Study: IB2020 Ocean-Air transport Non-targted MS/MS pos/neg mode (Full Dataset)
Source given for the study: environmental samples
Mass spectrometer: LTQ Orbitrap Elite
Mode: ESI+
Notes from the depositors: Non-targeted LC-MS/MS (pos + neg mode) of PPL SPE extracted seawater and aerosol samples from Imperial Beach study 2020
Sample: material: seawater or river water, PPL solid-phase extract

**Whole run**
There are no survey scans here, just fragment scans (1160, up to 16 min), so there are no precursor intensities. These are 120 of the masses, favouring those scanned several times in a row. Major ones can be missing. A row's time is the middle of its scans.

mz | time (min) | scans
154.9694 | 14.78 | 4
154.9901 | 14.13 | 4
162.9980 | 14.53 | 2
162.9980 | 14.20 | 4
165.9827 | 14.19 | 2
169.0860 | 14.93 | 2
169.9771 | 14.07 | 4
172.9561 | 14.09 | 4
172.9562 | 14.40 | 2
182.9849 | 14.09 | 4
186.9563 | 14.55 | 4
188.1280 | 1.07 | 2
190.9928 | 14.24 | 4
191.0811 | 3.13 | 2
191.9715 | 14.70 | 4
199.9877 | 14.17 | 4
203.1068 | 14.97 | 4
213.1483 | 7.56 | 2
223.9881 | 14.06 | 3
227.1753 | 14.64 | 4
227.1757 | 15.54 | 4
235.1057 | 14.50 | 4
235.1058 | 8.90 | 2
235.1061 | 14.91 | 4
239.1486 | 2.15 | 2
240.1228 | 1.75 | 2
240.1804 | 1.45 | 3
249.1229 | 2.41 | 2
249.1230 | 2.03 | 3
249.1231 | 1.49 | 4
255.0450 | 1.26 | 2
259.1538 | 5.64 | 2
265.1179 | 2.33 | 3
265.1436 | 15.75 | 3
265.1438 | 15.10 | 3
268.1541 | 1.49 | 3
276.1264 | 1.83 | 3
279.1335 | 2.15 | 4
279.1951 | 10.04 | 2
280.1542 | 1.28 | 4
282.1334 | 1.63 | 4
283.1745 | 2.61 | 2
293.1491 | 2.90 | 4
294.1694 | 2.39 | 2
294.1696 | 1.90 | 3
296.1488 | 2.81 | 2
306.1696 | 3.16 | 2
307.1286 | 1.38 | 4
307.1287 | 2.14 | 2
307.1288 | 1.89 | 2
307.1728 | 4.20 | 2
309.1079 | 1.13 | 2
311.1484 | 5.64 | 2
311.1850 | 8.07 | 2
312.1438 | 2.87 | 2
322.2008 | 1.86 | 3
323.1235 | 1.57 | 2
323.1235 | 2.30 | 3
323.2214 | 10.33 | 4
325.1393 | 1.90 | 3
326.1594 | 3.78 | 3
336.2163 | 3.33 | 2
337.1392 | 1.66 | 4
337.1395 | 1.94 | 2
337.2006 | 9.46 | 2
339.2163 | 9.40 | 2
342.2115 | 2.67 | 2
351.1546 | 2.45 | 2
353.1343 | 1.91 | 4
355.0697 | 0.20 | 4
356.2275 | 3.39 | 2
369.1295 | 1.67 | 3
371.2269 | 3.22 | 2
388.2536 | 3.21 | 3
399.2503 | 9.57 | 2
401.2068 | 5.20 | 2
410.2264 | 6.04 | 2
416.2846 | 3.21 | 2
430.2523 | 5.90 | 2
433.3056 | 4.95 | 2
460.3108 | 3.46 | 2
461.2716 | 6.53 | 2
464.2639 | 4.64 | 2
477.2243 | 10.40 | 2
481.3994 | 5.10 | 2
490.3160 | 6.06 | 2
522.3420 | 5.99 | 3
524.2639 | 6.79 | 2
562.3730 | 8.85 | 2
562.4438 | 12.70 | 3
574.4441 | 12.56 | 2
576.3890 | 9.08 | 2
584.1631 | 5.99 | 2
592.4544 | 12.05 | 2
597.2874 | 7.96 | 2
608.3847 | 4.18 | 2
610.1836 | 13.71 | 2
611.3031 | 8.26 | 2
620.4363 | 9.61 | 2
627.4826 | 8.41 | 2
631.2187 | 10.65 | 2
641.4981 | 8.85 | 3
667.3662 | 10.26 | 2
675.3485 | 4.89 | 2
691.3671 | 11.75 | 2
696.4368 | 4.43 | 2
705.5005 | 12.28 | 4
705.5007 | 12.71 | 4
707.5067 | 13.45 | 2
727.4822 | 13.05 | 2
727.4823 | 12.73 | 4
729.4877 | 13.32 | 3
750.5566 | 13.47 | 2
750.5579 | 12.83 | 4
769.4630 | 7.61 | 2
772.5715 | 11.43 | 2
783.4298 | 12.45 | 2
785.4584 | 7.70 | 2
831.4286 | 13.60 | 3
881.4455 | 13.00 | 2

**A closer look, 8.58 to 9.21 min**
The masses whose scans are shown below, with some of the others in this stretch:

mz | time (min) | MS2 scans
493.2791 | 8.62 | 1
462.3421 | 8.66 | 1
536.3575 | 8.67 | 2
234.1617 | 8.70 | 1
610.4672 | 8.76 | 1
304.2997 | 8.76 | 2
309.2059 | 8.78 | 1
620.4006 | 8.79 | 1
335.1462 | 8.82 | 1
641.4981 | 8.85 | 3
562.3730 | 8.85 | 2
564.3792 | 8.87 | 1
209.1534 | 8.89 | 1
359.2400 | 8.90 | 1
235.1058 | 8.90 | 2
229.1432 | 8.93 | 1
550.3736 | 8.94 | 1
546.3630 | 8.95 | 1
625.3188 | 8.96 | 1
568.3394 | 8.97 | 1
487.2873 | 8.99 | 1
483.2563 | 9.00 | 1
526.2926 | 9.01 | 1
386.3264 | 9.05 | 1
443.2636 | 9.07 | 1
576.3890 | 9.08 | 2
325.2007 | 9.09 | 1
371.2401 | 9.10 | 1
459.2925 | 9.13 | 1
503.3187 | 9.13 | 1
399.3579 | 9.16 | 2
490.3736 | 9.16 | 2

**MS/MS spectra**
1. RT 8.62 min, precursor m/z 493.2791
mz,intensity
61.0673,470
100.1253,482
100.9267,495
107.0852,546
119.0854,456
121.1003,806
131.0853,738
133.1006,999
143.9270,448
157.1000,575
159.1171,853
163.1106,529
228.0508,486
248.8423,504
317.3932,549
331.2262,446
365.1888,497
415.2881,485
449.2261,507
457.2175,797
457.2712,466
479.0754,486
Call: Ion formula probably C27H41O8+.

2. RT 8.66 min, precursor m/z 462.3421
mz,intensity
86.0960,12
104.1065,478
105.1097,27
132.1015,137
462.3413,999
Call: [M+H]+ of C24H47NO7; a weak lead is LDGCC 14:0, CCCCCCCCCCCCCC(=O)OCC(O)COC(OCC[N+](C)(C)C)C(=O)[O-] or something close to it.
Fragment ions:
  m/z 462.3413 C24H48NO7+ (precursor)
  m/z 132.1015 C6H14NO2+
  m/z 104.1065 C5H14NO+

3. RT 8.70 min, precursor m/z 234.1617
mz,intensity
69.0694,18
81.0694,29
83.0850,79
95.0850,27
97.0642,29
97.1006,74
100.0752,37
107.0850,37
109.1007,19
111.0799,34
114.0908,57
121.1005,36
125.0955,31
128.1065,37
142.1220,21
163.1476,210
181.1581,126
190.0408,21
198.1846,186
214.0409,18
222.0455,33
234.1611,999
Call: Ion formula probably C12H25ClNO+.
Fragment ions:
  m/z 234.1611 C12H25ClNO+ (precursor)
  m/z 198.1846 C12H24NO+ (loss of HCl)
  m/z 142.1220 C8H16NO+ (loss of C4H9Cl)
  m/z 128.1065 C7H14NO+ (loss of C5H11Cl)
  m/z 125.0955 C8H13O+
  m/z 121.1005 C9H13+
  m/z 114.0908 C6H12NO+ (loss of C6H13Cl)
  m/z 111.0799 C7H11O+
  m/z 109.1007 C8H13+
  m/z 107.0850 C8H11+
  m/z 100.0752 C5H10NO+ (loss of C7H15Cl)
  m/z 97.1006 C7H13+ (loss of C5H12ClNO)
  m/z 97.0642 C6H9O+
  m/z 95.0850 C7H11+
  m/z 83.0850 C6H11+ (loss of C6H14ClNO)
  m/z 81.0694 C6H9+
  m/z 69.0694 C5H9+ (loss of C7H16ClNO)

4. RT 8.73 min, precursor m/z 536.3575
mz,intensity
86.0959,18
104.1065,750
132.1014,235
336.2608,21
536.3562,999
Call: Ion formula probably C30H50NO7+. This scan alone may not settle the call.
Fragment ions:
  m/z 536.3562 C30H50NO7+ (precursor)
  m/z 132.1014 C6H14NO2+
  m/z 104.1065 C5H14NO+

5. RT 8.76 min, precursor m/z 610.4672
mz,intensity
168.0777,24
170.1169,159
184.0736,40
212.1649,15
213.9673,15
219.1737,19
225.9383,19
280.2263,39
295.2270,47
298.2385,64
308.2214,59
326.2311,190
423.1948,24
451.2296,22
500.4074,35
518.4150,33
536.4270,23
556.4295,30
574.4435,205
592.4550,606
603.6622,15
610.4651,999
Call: Ion formula C35H64NO7+; adduct and structure open.
Fragment ions:
  m/z 610.4651 C35H64NO7+ (precursor)
  m/z 592.4550 C35H62NO6+ (loss of H2O)
  m/z 574.4435 C35H60NO5+ (loss of 2 H2O)
  m/z 500.4074 C32H54NO3+
  m/z 326.2311 C18H32NO4+
  m/z 308.2214 C18H30NO3+
  m/z 280.2263 C17H30NO2+
  m/z 170.1169 C9H16NO2+

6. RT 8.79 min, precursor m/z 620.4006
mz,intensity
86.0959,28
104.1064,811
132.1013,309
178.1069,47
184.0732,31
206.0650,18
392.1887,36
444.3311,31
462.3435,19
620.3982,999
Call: Fragments with one fitting formula: 132.1013 C6H14NO2+, 104.1064 C5H14NO+. Commonly read as 104.1064 (choline), though other structures fit.

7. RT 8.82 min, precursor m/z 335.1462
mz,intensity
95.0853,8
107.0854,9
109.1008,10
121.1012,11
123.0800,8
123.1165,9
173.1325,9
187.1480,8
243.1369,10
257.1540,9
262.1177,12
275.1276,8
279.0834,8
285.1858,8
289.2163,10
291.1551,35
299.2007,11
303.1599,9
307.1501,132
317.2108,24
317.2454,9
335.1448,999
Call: Ion formula probably C16H24NaO6+.
Fragment ions:
  m/z 335.1448 C16H24NaO6+ (precursor)
  m/z 307.1501 C15H24NaO5+ (loss of CO)
  m/z 291.1551 C15H24NaO4+ (loss of CO2)
  m/z 279.0834 C12H16NaO6+ (loss of C4H8)
  m/z 243.1369 C16H19O2+
  m/z 187.1480 C14H19+ (loss of C2H5NaO6)
  m/z 173.1325 C13H17+ (loss of C3H7NaO6)
  m/z 123.1165 C9H15+
  m/z 123.0800 C8H11O+
  m/z 121.1012 C9H13+
  m/z 109.1008 C8H13+
  m/z 107.0854 C8H11+
  m/z 95.0853 C7H11+
Structure candidates for C16H24O6 [M+Na]+, most likely first:
  7% CC1CCC2C(C)(COC=O)OC3OC4(C)CCC1C32OO4
  4% COCC1C(=O)OC2OC3(C)CCC4C(C)CCC1C24OO3
  4% CC1C(=O)OC2OC3(C)CCC4C(C)(O)CCC1(C)C24OO3
  3% CC1CCC2C(C)C(C(=O)O)OC3OC4(C)CCC1C32OO4
  82% none of these

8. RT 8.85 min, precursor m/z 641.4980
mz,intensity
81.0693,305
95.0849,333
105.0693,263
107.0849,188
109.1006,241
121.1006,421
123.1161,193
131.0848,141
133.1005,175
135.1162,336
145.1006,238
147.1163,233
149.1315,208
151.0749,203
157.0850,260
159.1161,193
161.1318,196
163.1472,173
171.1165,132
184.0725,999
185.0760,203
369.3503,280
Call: Fragments with one fitting formula: 171.1165 C13H15+, 163.1472 C12H19+, 161.1318 C12H17+, 159.1161 C12H15+, 157.0850 C8H13O3+, 151.0749 C9H11O2+, 149.1315 C11H17+, 147.1163 C11H15+, 145.1006 C11H13+, 135.1162 C10H15+, 133.1005 C10H13+, 131.0848 C10H11+, 123.1161 C9H15+, 121.1006 C9H13+, 109.1006 C8H13+, 107.0849 C8H11+, 105.0693 C8H9+, 95.0849 C7H11+, 81.0693 C6H9+.

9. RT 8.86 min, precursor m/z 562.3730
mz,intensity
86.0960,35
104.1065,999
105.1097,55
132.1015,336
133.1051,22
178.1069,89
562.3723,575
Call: [M+H]+ of C32H51NO7; a weak lead is LDGCC 22:6, CCC=CCC=CCC=CCC=CCC=CCC=CCCC(=O)OCC(O)COC(OCC[N+](C)(C)C)C(=O)[O-] or something close to it.
Fragment ions:
  m/z 562.3723 C32H52NO7+ (precursor)
  m/z 178.1069 C7H16NO4+
  m/z 132.1015 C6H14NO2+
  m/z 104.1065 C5H14NO+

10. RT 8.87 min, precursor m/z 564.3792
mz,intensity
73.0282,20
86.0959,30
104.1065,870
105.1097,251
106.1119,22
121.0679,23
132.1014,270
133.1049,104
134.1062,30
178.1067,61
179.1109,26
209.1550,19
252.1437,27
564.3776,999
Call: Fragments with one fitting formula: 132.1014 C6H14NO2+, 104.1065 C5H14NO+. Commonly read as 104.1065 (choline), though other structures fit.

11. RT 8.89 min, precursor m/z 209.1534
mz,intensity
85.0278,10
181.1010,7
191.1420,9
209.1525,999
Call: Likely formula C13H20O2 ([M+H]+, ion C13H21O2+).
Fragment ions:
  m/z 209.1525 C13H21O2+ (precursor)
  m/z 191.1420 C13H19O+ (loss of H2O)
  m/z 85.0278 C4H5O2+ (loss of C9H16)
Structure candidates for C13H20O2 [M+H]+, most likely first:
  7% 2-cyclohexyl-3,5-dimethyl-2,3-dihydropyran-4-one, CC1=COC(C2CCCCC2)C(C)C1=O
  3% 1-(2,6,6-trimethylcyclohex-2-en-1-yl)butane-1,3-dione, CC(=O)CC(=O)C1C(C)=CCCC1(C)C
  90% none of these

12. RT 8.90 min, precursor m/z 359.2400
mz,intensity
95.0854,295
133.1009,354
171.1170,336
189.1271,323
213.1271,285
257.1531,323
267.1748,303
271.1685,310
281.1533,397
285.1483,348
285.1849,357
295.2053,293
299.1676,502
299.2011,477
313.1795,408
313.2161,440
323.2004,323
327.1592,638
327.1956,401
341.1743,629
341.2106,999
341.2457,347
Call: Fragments with one fitting formula: 133.1009 C10H13+, 95.0854 C7H11+.

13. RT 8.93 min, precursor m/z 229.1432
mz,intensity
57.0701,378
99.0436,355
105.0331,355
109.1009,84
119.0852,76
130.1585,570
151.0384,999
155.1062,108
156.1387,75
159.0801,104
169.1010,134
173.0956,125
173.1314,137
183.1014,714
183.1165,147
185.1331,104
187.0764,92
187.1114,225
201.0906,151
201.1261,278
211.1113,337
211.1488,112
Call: Likely formula C12H20O4 ([M+H]+, ion C12H21O4+).

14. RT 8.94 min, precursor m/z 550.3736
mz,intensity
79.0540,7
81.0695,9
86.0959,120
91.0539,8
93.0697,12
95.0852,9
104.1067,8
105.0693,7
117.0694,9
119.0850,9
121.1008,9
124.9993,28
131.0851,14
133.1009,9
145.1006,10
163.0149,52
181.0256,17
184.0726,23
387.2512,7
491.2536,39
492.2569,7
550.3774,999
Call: Fragments with one fitting formula: 145.1006 C11H13+, 133.1009 C10H13+, 131.0851 C10H11+, 121.1008 C9H13+, 119.0850 C9H11+, 117.0694 C9H9+, 105.0693 C8H9+, 104.1067 C5H14NO+, 95.0852 C7H11+, 93.0697 C7H9+, 91.0539 C7H7+, 86.0959 C5H12N+, 81.0695 C6H9+, 79.0540 C6H7+.

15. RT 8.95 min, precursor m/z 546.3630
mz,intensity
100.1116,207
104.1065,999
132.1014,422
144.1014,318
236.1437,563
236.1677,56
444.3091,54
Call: Fragments with one fitting formula: 144.1014 C7H14NO2+, 132.1014 C6H14NO2+, 104.1065 C5H14NO+, 100.1116 C6H14N+. Commonly read as 104.1065 (choline), though other structures fit.

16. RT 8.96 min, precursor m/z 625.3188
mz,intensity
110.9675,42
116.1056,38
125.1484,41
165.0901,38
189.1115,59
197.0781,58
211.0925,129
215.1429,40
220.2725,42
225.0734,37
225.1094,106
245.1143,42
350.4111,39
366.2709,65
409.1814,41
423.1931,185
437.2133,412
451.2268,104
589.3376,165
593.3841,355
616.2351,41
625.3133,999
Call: Ion formula probably C30H50NaO12+.
Fragment ions:
  m/z 625.3133 C30H50NaO12+ (precursor)
  m/z 451.2268 C22H36NaO8+ (loss of C8H14O4)
  m/z 409.1814 C19H30NaO8+
  m/z 245.1143 C13H18NaO3+
  m/z 225.1094 C10H18NaO4+
  m/z 215.1429 C15H19O+
  m/z 211.0925 C9H16NaO4+
  m/z 197.0781 C8H14NaO4+
  m/z 189.1115 C9H17O4+
  m/z 165.0901 C10H13O2+
  m/z 110.9675 C2NaO4+

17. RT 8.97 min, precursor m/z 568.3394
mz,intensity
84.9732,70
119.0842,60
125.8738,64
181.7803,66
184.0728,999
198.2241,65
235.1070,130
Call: A weak lead: LPC 22:6, C30H50NO7P, [M+H]+.
Fragment ions:
  m/z 184.0728 C5H15NO4P+
  m/z 119.0842 C9H11+

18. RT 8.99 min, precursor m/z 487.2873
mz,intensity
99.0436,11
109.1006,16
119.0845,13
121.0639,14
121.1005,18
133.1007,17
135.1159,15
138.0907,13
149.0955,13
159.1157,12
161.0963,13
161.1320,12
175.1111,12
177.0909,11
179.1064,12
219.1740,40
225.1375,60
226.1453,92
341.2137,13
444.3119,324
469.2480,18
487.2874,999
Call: Fragments with one fitting formula: 133.1007 C10H13+, 121.1005 C9H13+, 109.1006 C8H13+.

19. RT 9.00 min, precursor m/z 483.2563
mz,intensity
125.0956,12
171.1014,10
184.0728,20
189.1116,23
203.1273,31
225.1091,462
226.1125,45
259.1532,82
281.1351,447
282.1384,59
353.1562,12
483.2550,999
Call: Likely formula C23H40O9 ([M+Na]+, ion C23H40NaO9+). Class: Glycerolipids.
Fragment ions:
  m/z 483.2550 C23H40NaO9+ (precursor)
  m/z 281.1351 C13H22NaO5+
  m/z 259.1532 C13H23O5+
  m/z 225.1091 C10H18NaO4+
  m/z 203.1273 C10H19O4+
  m/z 189.1116 C9H17O4+

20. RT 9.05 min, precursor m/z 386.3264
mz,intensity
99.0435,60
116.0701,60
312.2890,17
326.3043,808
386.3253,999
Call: Ion formula C22H44NO4+; adduct and structure open.
Fragment ions:
  m/z 386.3253 C22H44NO4+ (precursor)
  m/z 326.3043 C20H40NO2+ (loss of C2H4O2)
  m/z 116.0701 C5H10NO2+
  m/z 99.0435 C5H7O2+

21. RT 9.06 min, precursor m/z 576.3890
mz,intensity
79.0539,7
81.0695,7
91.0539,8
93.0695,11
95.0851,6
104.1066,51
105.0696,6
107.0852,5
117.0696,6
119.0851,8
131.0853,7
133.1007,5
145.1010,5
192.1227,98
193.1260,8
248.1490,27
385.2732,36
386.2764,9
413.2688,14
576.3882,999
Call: Ion formula probably C33H54NO7+.
Fragment ions:
  m/z 576.3882 C33H54NO7+ (precursor)
  m/z 385.2732 C25H37O3+ (loss of C8H17NO4)
  m/z 248.1490 C11H22NO5+
  m/z 192.1227 C8H18NO4+
  m/z 145.1010 C11H13+
  m/z 133.1007 C10H13+
  m/z 131.0853 C10H11+
  m/z 119.0851 C9H11+
  m/z 117.0696 C9H9+
  m/z 107.0852 C8H11+
  m/z 105.0696 C8H9+
  m/z 104.1066 C5H14NO+
  m/z 95.0851 C7H11+
  m/z 93.0695 C7H9+
  m/z 91.0539 C7H7+
  m/z 81.0695 C6H9+
  m/z 79.0539 C6H7+

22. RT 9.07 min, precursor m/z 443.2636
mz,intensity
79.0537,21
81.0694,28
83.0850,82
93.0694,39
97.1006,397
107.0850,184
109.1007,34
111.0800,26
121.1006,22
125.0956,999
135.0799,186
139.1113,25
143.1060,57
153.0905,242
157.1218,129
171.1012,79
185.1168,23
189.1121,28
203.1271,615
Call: Likely formula C23H38O8 ([M+H]+, ion C23H39O8+).
Fragment ions:
  m/z 203.1271 C10H19O4+
  m/z 171.1012 C9H15O3+
  m/z 157.1218 C9H17O2+
  m/z 153.0905 C9H13O2+
  m/z 143.1060 C8H15O2+
  m/z 135.0799 C9H11O+
  m/z 125.0956 C8H13O+
  m/z 107.0850 C8H11+
  m/z 97.1006 C7H13+
  m/z 83.0850 C6H11+

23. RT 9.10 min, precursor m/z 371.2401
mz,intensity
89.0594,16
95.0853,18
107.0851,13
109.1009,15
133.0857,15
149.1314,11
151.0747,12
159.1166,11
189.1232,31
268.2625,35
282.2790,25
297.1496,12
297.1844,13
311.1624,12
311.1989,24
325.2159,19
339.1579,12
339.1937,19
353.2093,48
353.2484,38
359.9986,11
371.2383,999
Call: Fragments with one fitting formula: 159.1166 C12H15+, 151.0747 C9H11O2+, 149.1314 C11H17+, 133.0857 C6H13O3+, 109.1009 C8H13+, 107.0851 C8H11+, 95.0853 C7H11+, 89.0594 C4H9O2+. Commonly read as 133.0857 (polyethylene glycol unit), 89.0594 (polyethylene glycol unit), though other structures fit.

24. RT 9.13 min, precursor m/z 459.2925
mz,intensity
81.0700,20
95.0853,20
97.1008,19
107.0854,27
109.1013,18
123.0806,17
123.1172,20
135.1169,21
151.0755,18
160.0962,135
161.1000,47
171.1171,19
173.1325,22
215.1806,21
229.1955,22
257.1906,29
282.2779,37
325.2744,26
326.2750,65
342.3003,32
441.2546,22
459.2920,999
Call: Ion formula probably C22H44NaO8+. This scan alone may not settle the call.

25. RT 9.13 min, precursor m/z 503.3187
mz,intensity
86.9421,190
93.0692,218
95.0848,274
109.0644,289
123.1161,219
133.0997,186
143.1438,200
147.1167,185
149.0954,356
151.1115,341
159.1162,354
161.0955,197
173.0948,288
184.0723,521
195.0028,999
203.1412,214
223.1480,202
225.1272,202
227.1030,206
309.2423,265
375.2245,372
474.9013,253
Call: Fragments with one fitting formula: 159.1162 C12H15+, 151.1115 C10H15O+, 149.0954 C10H13O+, 147.1167 C11H15+, 123.1161 C9H15+, 109.0644 C7H9O+, 95.0848 C7H11+, 93.0692 C7H9+.

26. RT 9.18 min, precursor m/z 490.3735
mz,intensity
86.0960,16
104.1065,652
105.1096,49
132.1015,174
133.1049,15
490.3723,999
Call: Likely LDGCC 16:0, CCCCCCCCCCCCCCCC(=O)OCC(O)COC(OCC[N+](C)(C)C)C(=O)[O-] or a close isomer (C26H51NO7, [M+H]+).
Fragment ions:
  m/z 490.3723 C26H52NO7+ (precursor)
  m/z 132.1015 C6H14NO2+
  m/z 104.1065 C5H14NO+

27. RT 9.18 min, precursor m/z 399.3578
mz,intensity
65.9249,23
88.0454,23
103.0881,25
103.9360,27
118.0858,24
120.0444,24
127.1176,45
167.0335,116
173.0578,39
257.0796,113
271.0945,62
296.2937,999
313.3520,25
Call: Likely pendecamaine, CCCCCCCCCCCCCCCC(=O)NCCC[N+](C)(C)CC(=O)[O-] or a close isomer (C23H46N2O3, [M+H]+). Class: Carboxylic acids and derivatives.
Fragment ions:
  m/z 296.2937 C19H38NO+ (loss of C4H9NO2)

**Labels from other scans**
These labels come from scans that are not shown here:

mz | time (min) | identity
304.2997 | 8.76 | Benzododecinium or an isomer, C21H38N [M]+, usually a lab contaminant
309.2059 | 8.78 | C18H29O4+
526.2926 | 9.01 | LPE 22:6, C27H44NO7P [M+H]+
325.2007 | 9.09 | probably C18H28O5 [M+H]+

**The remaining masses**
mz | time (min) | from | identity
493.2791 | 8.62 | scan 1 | tentatively C27H41O8+
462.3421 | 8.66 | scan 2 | tentatively LDGCC 14:0 or an isomer, C24H47NO7 [M+H]+
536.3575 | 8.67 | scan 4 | tentatively C30H50NO7+
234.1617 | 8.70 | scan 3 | tentatively C12H25ClNO+
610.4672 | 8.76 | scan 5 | C35H64NO7+
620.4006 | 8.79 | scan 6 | unassigned
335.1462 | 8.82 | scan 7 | tentatively C16H24NaO6+
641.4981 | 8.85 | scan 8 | unassigned
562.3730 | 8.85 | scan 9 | tentatively LDGCC 22:6 or an isomer, C32H51NO7 [M+H]+
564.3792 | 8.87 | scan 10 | unassigned
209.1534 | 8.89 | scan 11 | probably C13H20O2 [M+H]+
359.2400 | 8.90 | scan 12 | unassigned
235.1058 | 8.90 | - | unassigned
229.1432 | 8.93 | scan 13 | probably C12H20O4 [M+H]+
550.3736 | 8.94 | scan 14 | unassigned
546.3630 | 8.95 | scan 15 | unassigned
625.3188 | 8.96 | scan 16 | tentatively C30H50NaO12+
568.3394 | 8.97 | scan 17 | tentatively LPC 22:6, C30H50NO7P [M+H]+
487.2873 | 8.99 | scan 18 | unassigned
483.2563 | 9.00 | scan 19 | probably C23H40O9 [M+Na]+
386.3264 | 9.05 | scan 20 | C22H44NO4+
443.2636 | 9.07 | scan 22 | probably C23H38O8 [M+H]+
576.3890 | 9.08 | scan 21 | tentatively C33H54NO7+
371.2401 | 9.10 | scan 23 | unassigned
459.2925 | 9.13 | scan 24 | tentatively C22H44NaO8+
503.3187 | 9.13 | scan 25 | unassigned
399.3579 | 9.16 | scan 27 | likely pendecamaine or an isomer, C23H46N2O3 [M+H]+, usually a lab contaminant
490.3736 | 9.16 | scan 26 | likely LDGCC 16:0 or an isomer, C26H51NO7 [M+H]+